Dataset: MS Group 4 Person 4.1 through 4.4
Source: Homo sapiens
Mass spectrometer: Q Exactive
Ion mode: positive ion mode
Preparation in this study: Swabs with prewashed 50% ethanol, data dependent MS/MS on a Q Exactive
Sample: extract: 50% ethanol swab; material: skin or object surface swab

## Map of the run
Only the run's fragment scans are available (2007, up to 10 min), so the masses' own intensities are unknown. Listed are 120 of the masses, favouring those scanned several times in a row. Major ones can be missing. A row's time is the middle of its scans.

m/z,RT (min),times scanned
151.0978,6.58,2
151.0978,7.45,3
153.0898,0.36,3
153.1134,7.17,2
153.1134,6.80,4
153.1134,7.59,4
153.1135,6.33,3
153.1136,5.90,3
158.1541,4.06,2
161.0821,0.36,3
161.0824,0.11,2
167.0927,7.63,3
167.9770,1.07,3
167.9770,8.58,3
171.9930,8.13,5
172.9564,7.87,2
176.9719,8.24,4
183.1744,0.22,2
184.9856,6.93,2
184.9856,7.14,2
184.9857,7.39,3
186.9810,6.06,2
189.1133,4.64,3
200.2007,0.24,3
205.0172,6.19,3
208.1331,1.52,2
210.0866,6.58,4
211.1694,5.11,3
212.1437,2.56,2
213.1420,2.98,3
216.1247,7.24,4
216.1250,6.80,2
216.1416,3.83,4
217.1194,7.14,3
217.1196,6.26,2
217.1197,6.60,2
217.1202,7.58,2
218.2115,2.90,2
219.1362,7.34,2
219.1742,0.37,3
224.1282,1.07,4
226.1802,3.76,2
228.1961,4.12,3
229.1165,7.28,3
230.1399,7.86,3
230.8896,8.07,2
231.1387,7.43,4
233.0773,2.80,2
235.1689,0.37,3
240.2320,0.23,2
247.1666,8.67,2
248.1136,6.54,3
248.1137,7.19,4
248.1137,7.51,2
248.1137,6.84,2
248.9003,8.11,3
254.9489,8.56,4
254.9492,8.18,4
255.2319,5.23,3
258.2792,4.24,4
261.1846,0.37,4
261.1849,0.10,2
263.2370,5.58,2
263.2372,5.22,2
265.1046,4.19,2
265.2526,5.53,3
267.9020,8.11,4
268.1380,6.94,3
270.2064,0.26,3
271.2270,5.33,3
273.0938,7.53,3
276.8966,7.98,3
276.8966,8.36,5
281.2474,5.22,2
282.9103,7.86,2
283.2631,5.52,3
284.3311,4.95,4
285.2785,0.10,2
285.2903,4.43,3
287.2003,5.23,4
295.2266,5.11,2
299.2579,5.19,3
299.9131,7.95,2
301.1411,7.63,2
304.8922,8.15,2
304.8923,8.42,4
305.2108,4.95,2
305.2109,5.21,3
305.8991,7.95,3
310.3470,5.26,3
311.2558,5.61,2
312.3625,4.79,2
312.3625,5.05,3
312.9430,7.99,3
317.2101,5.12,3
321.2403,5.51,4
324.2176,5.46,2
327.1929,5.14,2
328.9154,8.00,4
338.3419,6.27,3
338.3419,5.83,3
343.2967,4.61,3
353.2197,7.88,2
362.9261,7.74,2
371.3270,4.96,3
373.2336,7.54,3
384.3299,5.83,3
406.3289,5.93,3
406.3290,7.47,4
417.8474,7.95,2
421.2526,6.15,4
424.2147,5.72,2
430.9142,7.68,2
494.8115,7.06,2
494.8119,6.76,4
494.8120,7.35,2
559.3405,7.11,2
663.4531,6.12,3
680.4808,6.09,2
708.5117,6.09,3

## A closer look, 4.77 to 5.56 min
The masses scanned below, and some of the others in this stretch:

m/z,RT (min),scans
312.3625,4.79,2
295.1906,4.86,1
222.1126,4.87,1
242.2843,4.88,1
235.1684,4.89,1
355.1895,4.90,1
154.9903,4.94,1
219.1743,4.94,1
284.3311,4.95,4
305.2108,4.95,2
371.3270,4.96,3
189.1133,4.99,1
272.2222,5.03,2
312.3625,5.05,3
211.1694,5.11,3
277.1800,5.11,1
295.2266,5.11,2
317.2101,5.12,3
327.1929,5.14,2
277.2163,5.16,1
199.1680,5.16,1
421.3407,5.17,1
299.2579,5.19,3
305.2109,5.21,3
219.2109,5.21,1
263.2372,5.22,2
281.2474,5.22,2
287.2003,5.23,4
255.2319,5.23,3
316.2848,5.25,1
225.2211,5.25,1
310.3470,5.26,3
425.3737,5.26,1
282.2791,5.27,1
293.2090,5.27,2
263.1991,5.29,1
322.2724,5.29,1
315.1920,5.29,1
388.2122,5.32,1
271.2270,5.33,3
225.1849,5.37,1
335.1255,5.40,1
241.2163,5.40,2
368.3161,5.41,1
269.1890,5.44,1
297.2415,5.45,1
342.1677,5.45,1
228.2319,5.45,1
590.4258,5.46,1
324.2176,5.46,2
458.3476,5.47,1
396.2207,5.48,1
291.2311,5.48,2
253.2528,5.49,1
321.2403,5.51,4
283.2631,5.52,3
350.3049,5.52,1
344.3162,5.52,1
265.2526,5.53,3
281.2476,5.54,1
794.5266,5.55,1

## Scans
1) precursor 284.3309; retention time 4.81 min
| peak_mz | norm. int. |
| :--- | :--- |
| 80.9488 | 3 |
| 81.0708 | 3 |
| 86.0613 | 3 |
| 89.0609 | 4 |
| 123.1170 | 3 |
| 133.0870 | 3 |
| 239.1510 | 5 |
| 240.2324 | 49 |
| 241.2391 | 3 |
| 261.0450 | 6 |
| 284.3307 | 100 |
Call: Tentative composition C19H42N+. A better scan would help confirm this.

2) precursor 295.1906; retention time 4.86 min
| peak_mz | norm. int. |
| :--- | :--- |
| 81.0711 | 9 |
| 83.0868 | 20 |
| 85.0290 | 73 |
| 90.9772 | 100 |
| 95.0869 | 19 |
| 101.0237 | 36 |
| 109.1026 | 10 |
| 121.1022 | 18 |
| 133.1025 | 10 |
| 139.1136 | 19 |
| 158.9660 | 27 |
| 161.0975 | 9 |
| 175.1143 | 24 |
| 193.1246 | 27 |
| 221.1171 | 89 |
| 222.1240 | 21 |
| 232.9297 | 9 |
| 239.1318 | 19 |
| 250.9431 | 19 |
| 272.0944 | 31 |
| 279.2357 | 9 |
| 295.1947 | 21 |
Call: The ion is C17H27O4+.

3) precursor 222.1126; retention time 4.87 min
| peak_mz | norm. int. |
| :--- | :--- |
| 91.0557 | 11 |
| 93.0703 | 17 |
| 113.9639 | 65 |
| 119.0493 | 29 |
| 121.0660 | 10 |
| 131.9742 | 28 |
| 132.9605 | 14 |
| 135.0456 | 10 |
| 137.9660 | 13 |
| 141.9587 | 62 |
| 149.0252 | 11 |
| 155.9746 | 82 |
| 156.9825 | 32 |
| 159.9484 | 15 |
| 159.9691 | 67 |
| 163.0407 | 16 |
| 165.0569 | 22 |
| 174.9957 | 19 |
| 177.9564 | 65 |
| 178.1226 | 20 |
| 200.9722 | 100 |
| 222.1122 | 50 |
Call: Tentative composition C12H16NO3+. This spectrum alone may not be enough to confirm it. Some main peaks are unassigned, so the spectrum may be mixed.

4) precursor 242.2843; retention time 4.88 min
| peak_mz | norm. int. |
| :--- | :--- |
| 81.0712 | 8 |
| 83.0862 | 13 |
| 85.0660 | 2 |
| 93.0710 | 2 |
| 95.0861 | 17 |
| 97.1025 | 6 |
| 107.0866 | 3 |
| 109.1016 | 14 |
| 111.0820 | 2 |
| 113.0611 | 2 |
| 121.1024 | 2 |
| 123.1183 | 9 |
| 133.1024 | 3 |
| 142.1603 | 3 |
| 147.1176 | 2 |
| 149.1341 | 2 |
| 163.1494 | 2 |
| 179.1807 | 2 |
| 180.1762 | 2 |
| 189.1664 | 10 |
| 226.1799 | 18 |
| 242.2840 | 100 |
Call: Tentative composition C16H36N+.

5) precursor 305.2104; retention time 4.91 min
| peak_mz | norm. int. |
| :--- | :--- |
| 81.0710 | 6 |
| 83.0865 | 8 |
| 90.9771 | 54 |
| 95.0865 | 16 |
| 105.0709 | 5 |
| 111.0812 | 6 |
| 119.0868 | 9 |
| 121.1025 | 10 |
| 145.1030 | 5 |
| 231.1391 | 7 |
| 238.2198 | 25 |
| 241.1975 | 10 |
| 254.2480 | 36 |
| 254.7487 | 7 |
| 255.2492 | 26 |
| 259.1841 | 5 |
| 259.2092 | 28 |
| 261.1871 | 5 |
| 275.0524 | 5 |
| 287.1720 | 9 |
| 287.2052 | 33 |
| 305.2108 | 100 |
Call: The ion is C19H29O3+. A better scan would help confirm this.

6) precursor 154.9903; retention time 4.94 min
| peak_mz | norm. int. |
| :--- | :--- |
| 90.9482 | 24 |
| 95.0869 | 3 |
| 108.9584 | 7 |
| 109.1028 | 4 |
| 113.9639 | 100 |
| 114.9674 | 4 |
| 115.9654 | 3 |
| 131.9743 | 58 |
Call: Likely inorganic or metal-containing ion. (p = 0.80)

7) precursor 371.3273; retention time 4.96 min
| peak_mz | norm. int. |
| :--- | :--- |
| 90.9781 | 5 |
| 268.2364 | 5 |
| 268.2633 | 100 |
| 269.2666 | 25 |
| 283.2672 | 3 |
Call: The ion is C21H43N2O3+. (p = 0.99).
Peak assignments:
  m/z 268.2633 C17H34NO+

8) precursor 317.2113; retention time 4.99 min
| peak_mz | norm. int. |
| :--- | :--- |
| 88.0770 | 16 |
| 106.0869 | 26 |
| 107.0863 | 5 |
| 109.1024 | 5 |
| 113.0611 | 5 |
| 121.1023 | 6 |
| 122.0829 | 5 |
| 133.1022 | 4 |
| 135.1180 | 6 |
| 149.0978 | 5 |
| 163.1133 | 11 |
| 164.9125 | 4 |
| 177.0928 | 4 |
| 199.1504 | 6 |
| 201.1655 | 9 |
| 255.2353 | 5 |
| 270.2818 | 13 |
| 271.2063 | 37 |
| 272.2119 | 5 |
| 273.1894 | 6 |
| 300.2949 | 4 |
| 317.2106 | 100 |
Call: Ion C20H29O3+, likely [M+H]+ of C20H28O3; structure open.

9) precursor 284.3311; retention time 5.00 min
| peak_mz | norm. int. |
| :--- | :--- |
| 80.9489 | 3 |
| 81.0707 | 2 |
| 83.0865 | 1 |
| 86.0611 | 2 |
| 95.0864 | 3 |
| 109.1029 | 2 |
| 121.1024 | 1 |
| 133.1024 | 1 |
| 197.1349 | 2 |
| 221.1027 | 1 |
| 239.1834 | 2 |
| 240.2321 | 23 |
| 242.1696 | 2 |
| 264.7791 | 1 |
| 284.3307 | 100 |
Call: Tentative composition C19H42N+. This spectrum alone may not be enough to confirm it.

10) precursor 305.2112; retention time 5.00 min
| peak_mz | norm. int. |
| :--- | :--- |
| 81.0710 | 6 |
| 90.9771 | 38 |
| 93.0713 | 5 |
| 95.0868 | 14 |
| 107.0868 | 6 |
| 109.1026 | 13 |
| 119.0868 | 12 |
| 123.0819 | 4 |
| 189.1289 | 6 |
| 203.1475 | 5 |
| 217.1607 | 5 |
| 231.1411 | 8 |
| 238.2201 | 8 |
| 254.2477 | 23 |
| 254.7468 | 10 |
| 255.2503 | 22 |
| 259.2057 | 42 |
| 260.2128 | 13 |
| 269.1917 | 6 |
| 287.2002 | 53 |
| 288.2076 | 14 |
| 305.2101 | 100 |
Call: Mass differences fit 2 H2O to 269.1917, CH2O2 to 259.2057. No formula scored well. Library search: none.

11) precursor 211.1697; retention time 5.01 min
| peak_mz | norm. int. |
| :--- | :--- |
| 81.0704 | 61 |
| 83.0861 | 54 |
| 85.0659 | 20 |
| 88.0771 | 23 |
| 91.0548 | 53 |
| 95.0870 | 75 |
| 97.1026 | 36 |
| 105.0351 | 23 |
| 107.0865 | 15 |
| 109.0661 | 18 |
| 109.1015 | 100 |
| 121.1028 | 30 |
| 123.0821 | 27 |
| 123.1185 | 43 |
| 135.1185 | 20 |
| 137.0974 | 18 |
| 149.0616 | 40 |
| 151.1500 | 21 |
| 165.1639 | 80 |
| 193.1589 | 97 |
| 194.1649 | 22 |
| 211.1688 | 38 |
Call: The ion is C13H23O2+. A better scan would help confirm this. (p = 0.98).
Peak assignments:
  m/z 211.1688 C13H23O2+ precursor
  m/z 193.1589 C13H21O+ (H2O lost)
  m/z 165.1639 C12H21+ (CH2O2 lost)
  m/z 137.0974 C9H13O+ (C4H10O lost)
  m/z 109.1015 C8H13+
  m/z 109.0661 C7H9O+
  m/z 107.0865 C8H11+
  m/z 91.0548 C7H7+
  m/z 85.0659 C5H9O+
  m/z 83.0861 C6H11+
  m/z 81.0704 C6H9+

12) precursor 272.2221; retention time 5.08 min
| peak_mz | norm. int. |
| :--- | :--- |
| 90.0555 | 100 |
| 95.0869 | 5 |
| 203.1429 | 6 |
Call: C15H29NO3, seen as [M+H]+. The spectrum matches N-Dodecanoyl-N-methylglycine, C(=O)(O)CN(C)C(=O)CCCCCCCCCCC (MSI level 2). Ambiguous: CCCCCCCCCCCC(=O)NC(C)C(=O)O fits too.
Peak assignments:
  m/z 90.0555 C3H8NO2+

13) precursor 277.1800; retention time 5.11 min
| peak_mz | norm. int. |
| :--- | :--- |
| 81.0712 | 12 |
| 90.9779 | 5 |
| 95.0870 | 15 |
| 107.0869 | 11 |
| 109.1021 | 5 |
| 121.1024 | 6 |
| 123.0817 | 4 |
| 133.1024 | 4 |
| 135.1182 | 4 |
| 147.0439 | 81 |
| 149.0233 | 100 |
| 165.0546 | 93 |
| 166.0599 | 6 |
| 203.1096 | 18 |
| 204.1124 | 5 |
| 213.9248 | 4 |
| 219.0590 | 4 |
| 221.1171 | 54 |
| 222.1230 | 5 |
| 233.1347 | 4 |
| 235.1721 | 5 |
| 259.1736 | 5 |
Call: Ion C17H25O3+, likely [M+H]+ of C17H24O3; structure open. (p = 0.97). Likely class: Cinnamic acids and derivatives.
Structure candidates for C17H24O3 [M+H]+, most likely first:
  48% 3,5-Di-tert-butyl-4-hydroxycinnamic acid, (E)-, CC(C)(C)c1cc(C=CC(=O)O)cc(C(C)(C)C)c1O
  3% butyl 3-(4-butoxyphenyl)prop-2-enoate, CCCCOC(=O)C=Cc1ccc(OCCCC)cc1
  49% other
Peak assignments:
  m/z 221.1171 C13H17O3+ (C4H8 lost)
  m/z 165.0546 C9H9O3+
  m/z 149.0233 C8H5O3+
  m/z 147.0439 C9H7O2+
  m/z 135.1182 C10H15+
  m/z 123.0817 C8H11O+
  m/z 121.1024 C9H13+
  m/z 109.1021 C8H13+
  m/z 107.0869 C8H11+

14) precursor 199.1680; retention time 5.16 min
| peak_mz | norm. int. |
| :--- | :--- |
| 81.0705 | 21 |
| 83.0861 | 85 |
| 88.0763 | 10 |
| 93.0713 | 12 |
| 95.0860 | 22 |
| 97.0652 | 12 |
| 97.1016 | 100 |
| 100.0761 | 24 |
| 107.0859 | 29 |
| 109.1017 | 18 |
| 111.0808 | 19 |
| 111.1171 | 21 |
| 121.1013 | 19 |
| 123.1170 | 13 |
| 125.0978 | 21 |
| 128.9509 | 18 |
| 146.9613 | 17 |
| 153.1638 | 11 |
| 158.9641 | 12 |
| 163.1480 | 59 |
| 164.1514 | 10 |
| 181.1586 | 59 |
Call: The ion is C12H23O2+. (p = 0.92).
Peak assignments:
  m/z 181.1586 C12H21O+ (H2O lost)
  m/z 163.1480 C12H19+ (2 H2O lost)
  m/z 153.1638 C11H21+ (CH2O2 lost)
  m/z 123.1170 C9H15+ (C3H8O2 lost)
  m/z 121.1013 C9H13+
  m/z 111.1171 C8H15+ (C4H8O2 lost)
  m/z 111.0808 C7H11O+ (C5H12O lost)
  m/z 109.1017 C8H13+ (C4H10O2 lost)
  m/z 107.0859 C8H11+
  m/z 97.1016 C7H13+
  m/z 97.0652 C6H9O+
  m/z 95.0860 C7H11+
  m/z 83.0861 C6H11+
  m/z 81.0705 C6H9+

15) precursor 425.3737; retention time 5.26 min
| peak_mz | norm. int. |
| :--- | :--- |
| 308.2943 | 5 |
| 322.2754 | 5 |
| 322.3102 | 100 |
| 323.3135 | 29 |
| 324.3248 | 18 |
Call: Tentatively CCCCCCCCC=CCCCCCCCC(=O)NCCC[N+](C)(C)CC(=O)[O-] or a related isomer (C25H48N2O3, [M+H]+). (p = 0.69).
Peak assignments:
  m/z 322.3102 C21H40NO+
  m/z 322.2754 C20H36NO2+

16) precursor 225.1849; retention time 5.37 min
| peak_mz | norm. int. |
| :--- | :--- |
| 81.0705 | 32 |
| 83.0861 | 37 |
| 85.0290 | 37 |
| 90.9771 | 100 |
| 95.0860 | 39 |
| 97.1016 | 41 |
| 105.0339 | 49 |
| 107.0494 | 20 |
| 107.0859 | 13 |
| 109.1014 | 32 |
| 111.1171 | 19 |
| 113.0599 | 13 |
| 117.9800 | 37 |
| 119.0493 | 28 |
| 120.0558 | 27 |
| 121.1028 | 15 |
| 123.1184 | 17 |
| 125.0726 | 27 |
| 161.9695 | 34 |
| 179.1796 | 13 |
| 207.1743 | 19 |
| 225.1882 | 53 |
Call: Mass differences fit H2O to 207.1743, CH2O2 to 179.1796. By mass alone: 113.0599 C6H9O2+, 111.1171 C8H15+, 109.1014 C8H13+, 107.0859 C8H11+, 97.1016 C7H13+, 95.0860 C7H11+, 85.0290 C4H5O2+, 83.0861 C6H11+, 81.0705 C6H9+. No formula scored well. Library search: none.

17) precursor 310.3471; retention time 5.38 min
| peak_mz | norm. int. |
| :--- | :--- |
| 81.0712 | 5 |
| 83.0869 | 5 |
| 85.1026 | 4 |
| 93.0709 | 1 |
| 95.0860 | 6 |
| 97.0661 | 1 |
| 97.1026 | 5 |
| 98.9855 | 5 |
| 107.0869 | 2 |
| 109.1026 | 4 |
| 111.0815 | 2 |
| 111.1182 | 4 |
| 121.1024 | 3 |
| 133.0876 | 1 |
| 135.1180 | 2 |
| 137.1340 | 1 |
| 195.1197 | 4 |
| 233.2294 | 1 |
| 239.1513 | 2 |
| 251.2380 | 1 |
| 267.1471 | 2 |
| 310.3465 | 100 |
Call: Tentative composition C21H44N+.

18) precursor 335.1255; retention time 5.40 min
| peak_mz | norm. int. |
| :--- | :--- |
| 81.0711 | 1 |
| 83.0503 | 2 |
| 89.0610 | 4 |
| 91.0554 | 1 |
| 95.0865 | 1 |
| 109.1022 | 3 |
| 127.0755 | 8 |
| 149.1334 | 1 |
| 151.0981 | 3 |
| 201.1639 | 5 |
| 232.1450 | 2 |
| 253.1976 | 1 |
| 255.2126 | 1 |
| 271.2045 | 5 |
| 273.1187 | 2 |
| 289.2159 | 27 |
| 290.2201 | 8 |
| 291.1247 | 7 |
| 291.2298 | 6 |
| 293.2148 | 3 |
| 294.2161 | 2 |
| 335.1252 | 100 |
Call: The ion is C19H20NaO4+. Another ion of the same compound would help confirm this.

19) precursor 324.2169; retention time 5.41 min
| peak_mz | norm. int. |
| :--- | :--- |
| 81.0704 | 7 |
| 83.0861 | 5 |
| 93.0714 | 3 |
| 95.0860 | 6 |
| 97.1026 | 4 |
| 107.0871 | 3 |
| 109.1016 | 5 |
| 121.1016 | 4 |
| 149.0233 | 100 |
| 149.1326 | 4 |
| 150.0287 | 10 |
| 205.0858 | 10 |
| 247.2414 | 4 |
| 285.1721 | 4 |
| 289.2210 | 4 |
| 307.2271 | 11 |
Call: Ion C18H30NO4+, likely [M+NH4]+ of C18H26O4; structure open. (p = 0.98). Likely class: Benzene and substituted derivatives.
Structure candidates for C18H26O4 [M+NH4]+, most likely first:
  11% 1-O-butyl 2-O-hexyl benzene-1,2-dicarboxylate, CCCCCCOC(=O)c1ccccc1C(=O)OCCCC
  89% other
Peak assignments:
  m/z 149.0233 C8H5O3+
  m/z 109.1016 C8H13+
  m/z 95.0860 C7H11+
  m/z 83.0861 C6H11+
  m/z 81.0704 C6H9+

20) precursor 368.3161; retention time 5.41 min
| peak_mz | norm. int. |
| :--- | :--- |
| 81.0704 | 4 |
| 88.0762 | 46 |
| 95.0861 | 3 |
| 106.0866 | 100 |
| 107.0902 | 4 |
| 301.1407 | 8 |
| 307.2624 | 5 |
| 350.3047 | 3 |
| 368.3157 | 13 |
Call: Likely the lipid FA 18:2 amide of diethanolamine (C22H41NO3, [M+H]+). (p = 0.70).
Peak assignments:
  m/z 368.3157 C22H42NO3+ precursor
  m/z 106.0866 C4H12NO2+
  m/z 88.0762 C4H10NO+

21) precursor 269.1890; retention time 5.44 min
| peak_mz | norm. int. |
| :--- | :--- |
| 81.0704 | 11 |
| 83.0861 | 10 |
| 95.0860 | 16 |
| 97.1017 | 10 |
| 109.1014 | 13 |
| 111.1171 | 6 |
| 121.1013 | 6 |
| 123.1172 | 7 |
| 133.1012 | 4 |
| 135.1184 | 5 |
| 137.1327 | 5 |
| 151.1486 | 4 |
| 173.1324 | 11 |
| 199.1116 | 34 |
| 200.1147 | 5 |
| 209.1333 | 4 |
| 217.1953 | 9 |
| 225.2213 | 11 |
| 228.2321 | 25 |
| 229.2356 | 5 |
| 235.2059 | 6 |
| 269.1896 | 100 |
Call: Tentative composition C19H25O+. A better scan would help confirm this. (p = 0.68).
Peak assignments:
  m/z 269.1896 C19H25O+ precursor
  m/z 209.1333 C16H17+ (C3H8O lost)
  m/z 199.1116 C14H15O+ (C5H10 lost)
  m/z 173.1324 C13H17+ (C6H8O lost)
  m/z 151.1486 C11H19+
  m/z 137.1327 C10H17+
  m/z 133.1012 C10H13+
  m/z 123.1172 C9H15+
  m/z 121.1013 C9H13+
  m/z 111.1171 C8H15+
  m/z 109.1014 C8H13+
  m/z 97.1017 C7H13+
  m/z 95.0860 C7H11+
  m/z 83.0861 C6H11+
  m/z 81.0704 C6H9+

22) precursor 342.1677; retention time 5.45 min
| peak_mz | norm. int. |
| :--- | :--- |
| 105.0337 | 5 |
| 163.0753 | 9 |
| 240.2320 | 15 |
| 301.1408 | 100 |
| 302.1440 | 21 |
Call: Tentative composition C18H25NNaO4+. Another ion of the same compound would help confirm this. (p = 0.58).
Peak assignments:
  m/z 301.1408 C16H22NaO4+ (C2H3N lost)
  m/z 163.0753 C10H11O2+
  m/z 105.0337 C7H5O+

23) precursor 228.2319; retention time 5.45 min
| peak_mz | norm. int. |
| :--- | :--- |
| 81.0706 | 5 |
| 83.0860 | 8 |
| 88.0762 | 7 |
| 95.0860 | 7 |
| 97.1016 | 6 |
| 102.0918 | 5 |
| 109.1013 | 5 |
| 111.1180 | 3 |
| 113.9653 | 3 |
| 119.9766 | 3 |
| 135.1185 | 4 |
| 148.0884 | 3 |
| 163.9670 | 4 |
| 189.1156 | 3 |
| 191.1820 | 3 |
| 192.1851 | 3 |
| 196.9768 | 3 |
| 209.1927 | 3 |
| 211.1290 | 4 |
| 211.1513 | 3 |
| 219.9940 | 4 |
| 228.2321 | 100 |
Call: Ion C14H30NO+, likely [M+H]+ of C14H29NO; structure open.

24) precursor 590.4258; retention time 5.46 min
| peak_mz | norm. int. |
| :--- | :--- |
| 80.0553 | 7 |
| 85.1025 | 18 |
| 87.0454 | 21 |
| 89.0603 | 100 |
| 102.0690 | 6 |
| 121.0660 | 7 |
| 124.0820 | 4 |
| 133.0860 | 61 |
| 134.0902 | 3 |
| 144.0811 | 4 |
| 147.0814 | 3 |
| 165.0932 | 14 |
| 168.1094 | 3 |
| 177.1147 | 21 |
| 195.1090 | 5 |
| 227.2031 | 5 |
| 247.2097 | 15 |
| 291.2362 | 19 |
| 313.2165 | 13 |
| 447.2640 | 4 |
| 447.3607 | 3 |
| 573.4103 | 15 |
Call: The ion is C31H60NO9+. A better scan would help confirm this. (p = 0.95).
Peak assignments:
  m/z 313.2165 C21H29O2+
  m/z 121.0660 C8H9O+

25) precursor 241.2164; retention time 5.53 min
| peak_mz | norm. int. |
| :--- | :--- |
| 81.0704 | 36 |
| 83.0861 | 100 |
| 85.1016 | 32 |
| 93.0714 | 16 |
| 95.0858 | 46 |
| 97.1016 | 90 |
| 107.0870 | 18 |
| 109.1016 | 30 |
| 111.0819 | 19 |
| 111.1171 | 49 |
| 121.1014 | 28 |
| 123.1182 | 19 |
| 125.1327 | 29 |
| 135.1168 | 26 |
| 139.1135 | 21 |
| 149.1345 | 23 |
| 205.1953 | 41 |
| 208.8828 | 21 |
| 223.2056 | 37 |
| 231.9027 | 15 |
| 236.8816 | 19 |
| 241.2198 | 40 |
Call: Ion C15H29O2+, likely [M+H]+ of C15H28O2; structure open. (p = 0.97).
Peak assignments:
  m/z 241.2198 C15H29O2+ precursor
  m/z 223.2056 C15H27O+ (H2O lost)
  m/z 205.1953 C15H25+ (2 H2O lost)
  m/z 125.1327 C9H17+
  m/z 123.1182 C9H15+
  m/z 121.1014 C9H13+
  m/z 111.1171 C8H15+
  m/z 109.1016 C8H13+
  m/z 97.1016 C7H13+
  m/z 95.0858 C7H11+
  m/z 85.1016 C6H13+
  m/z 83.0861 C6H11+
  m/z 81.0704 C6H9+

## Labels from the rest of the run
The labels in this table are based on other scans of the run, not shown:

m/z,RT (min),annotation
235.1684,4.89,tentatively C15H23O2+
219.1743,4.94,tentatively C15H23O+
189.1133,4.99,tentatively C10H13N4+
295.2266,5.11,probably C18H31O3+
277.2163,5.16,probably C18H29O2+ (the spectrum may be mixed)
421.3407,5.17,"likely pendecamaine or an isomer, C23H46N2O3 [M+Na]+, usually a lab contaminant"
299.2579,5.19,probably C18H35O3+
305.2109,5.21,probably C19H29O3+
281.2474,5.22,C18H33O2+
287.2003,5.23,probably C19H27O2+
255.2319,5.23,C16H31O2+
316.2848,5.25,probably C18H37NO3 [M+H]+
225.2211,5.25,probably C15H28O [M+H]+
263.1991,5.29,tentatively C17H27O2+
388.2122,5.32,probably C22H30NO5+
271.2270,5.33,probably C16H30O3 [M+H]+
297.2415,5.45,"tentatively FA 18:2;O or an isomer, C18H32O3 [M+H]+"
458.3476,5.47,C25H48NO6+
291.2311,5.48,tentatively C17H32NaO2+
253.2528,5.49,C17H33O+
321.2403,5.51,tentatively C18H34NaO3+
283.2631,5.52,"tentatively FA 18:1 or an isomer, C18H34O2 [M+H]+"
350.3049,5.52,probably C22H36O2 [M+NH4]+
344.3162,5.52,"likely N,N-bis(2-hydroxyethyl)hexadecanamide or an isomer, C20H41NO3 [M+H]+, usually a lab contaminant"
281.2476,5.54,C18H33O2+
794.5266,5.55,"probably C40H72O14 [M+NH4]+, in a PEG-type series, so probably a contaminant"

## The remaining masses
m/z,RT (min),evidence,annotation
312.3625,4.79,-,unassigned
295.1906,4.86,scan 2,probably C17H27O4+
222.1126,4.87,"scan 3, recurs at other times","tentatively C12H16NO3+ (the spectrum may be mixed) (perhaps background, or a peak's tail)"
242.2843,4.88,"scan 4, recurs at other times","tentatively C16H36N+ (perhaps background, or a peak's tail)"
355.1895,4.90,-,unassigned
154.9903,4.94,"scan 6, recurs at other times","probably an inorganic or metal-containing ion (perhaps background, or a peak's tail)"
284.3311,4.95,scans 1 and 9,tentatively C19H42N+
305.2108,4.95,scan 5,probably C19H29O3+
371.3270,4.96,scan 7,C21H43N2O3+
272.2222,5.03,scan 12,"putatively N-Dodecanoyl-N-methylglycine or an isomer, C15H29NO3 [M+H]+, usually a lab contaminant"
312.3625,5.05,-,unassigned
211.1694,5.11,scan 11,probably C13H23O2+
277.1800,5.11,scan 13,probably C17H24O3 [M+H]+
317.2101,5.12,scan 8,probably C20H28O3 [M+H]+
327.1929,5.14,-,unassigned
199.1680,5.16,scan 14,C12H23O2+
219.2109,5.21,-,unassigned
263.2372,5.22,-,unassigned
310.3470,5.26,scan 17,tentatively C21H44N+
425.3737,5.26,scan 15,"tentatively CCCCCCCCC=CCCCCCCCC(=O)NCCC[N+](C)(C)CC(=O)[O-] or an isomer, C25H48N2O3 [M+H]+, usually a lab contaminant"
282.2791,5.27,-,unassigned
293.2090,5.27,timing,probably [M+Na]+ of the molecule that gives 271.2270 (C16H30O3)
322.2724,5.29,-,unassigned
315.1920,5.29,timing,probably [M+2Na-H]+ of the molecule that gives 271.2270 (C16H30O3)
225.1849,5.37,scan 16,unassigned
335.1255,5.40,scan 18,probably C19H20NaO4+
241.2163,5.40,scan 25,probably C15H28O2 [M+H]+
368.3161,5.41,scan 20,"likely FA 18:2 amide of diethanolamine, C22H41NO3 [M+H]+, usually a lab contaminant"
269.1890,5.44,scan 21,tentatively C19H25O+
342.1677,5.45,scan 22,tentatively C18H25NNaO4+
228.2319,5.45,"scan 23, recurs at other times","probably C14H29NO [M+H]+ (perhaps background, or a peak's tail)"
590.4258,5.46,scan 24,probably C31H60NO9+
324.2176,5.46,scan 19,probably C18H26O4 [M+NH4]+
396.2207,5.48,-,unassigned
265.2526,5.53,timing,probably [M+H-H2O]+ of the molecule that gives 283.2631 (tentatively FA 18:1 or an isomer)

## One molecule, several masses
- At 5.33 min, 3 masses probably come from one molecule, C16H30O3: 271.2270 [M+H]+, 293.2090 [M+Na]+ and 315.1920 [M+2Na-H]+.
- At 5.52 min, 2 masses probably come from one molecule, tentatively FA 18:1 or an isomer (C18H34O2): 283.2631 [M+H]+ and 265.2526 [M+H-H2O]+.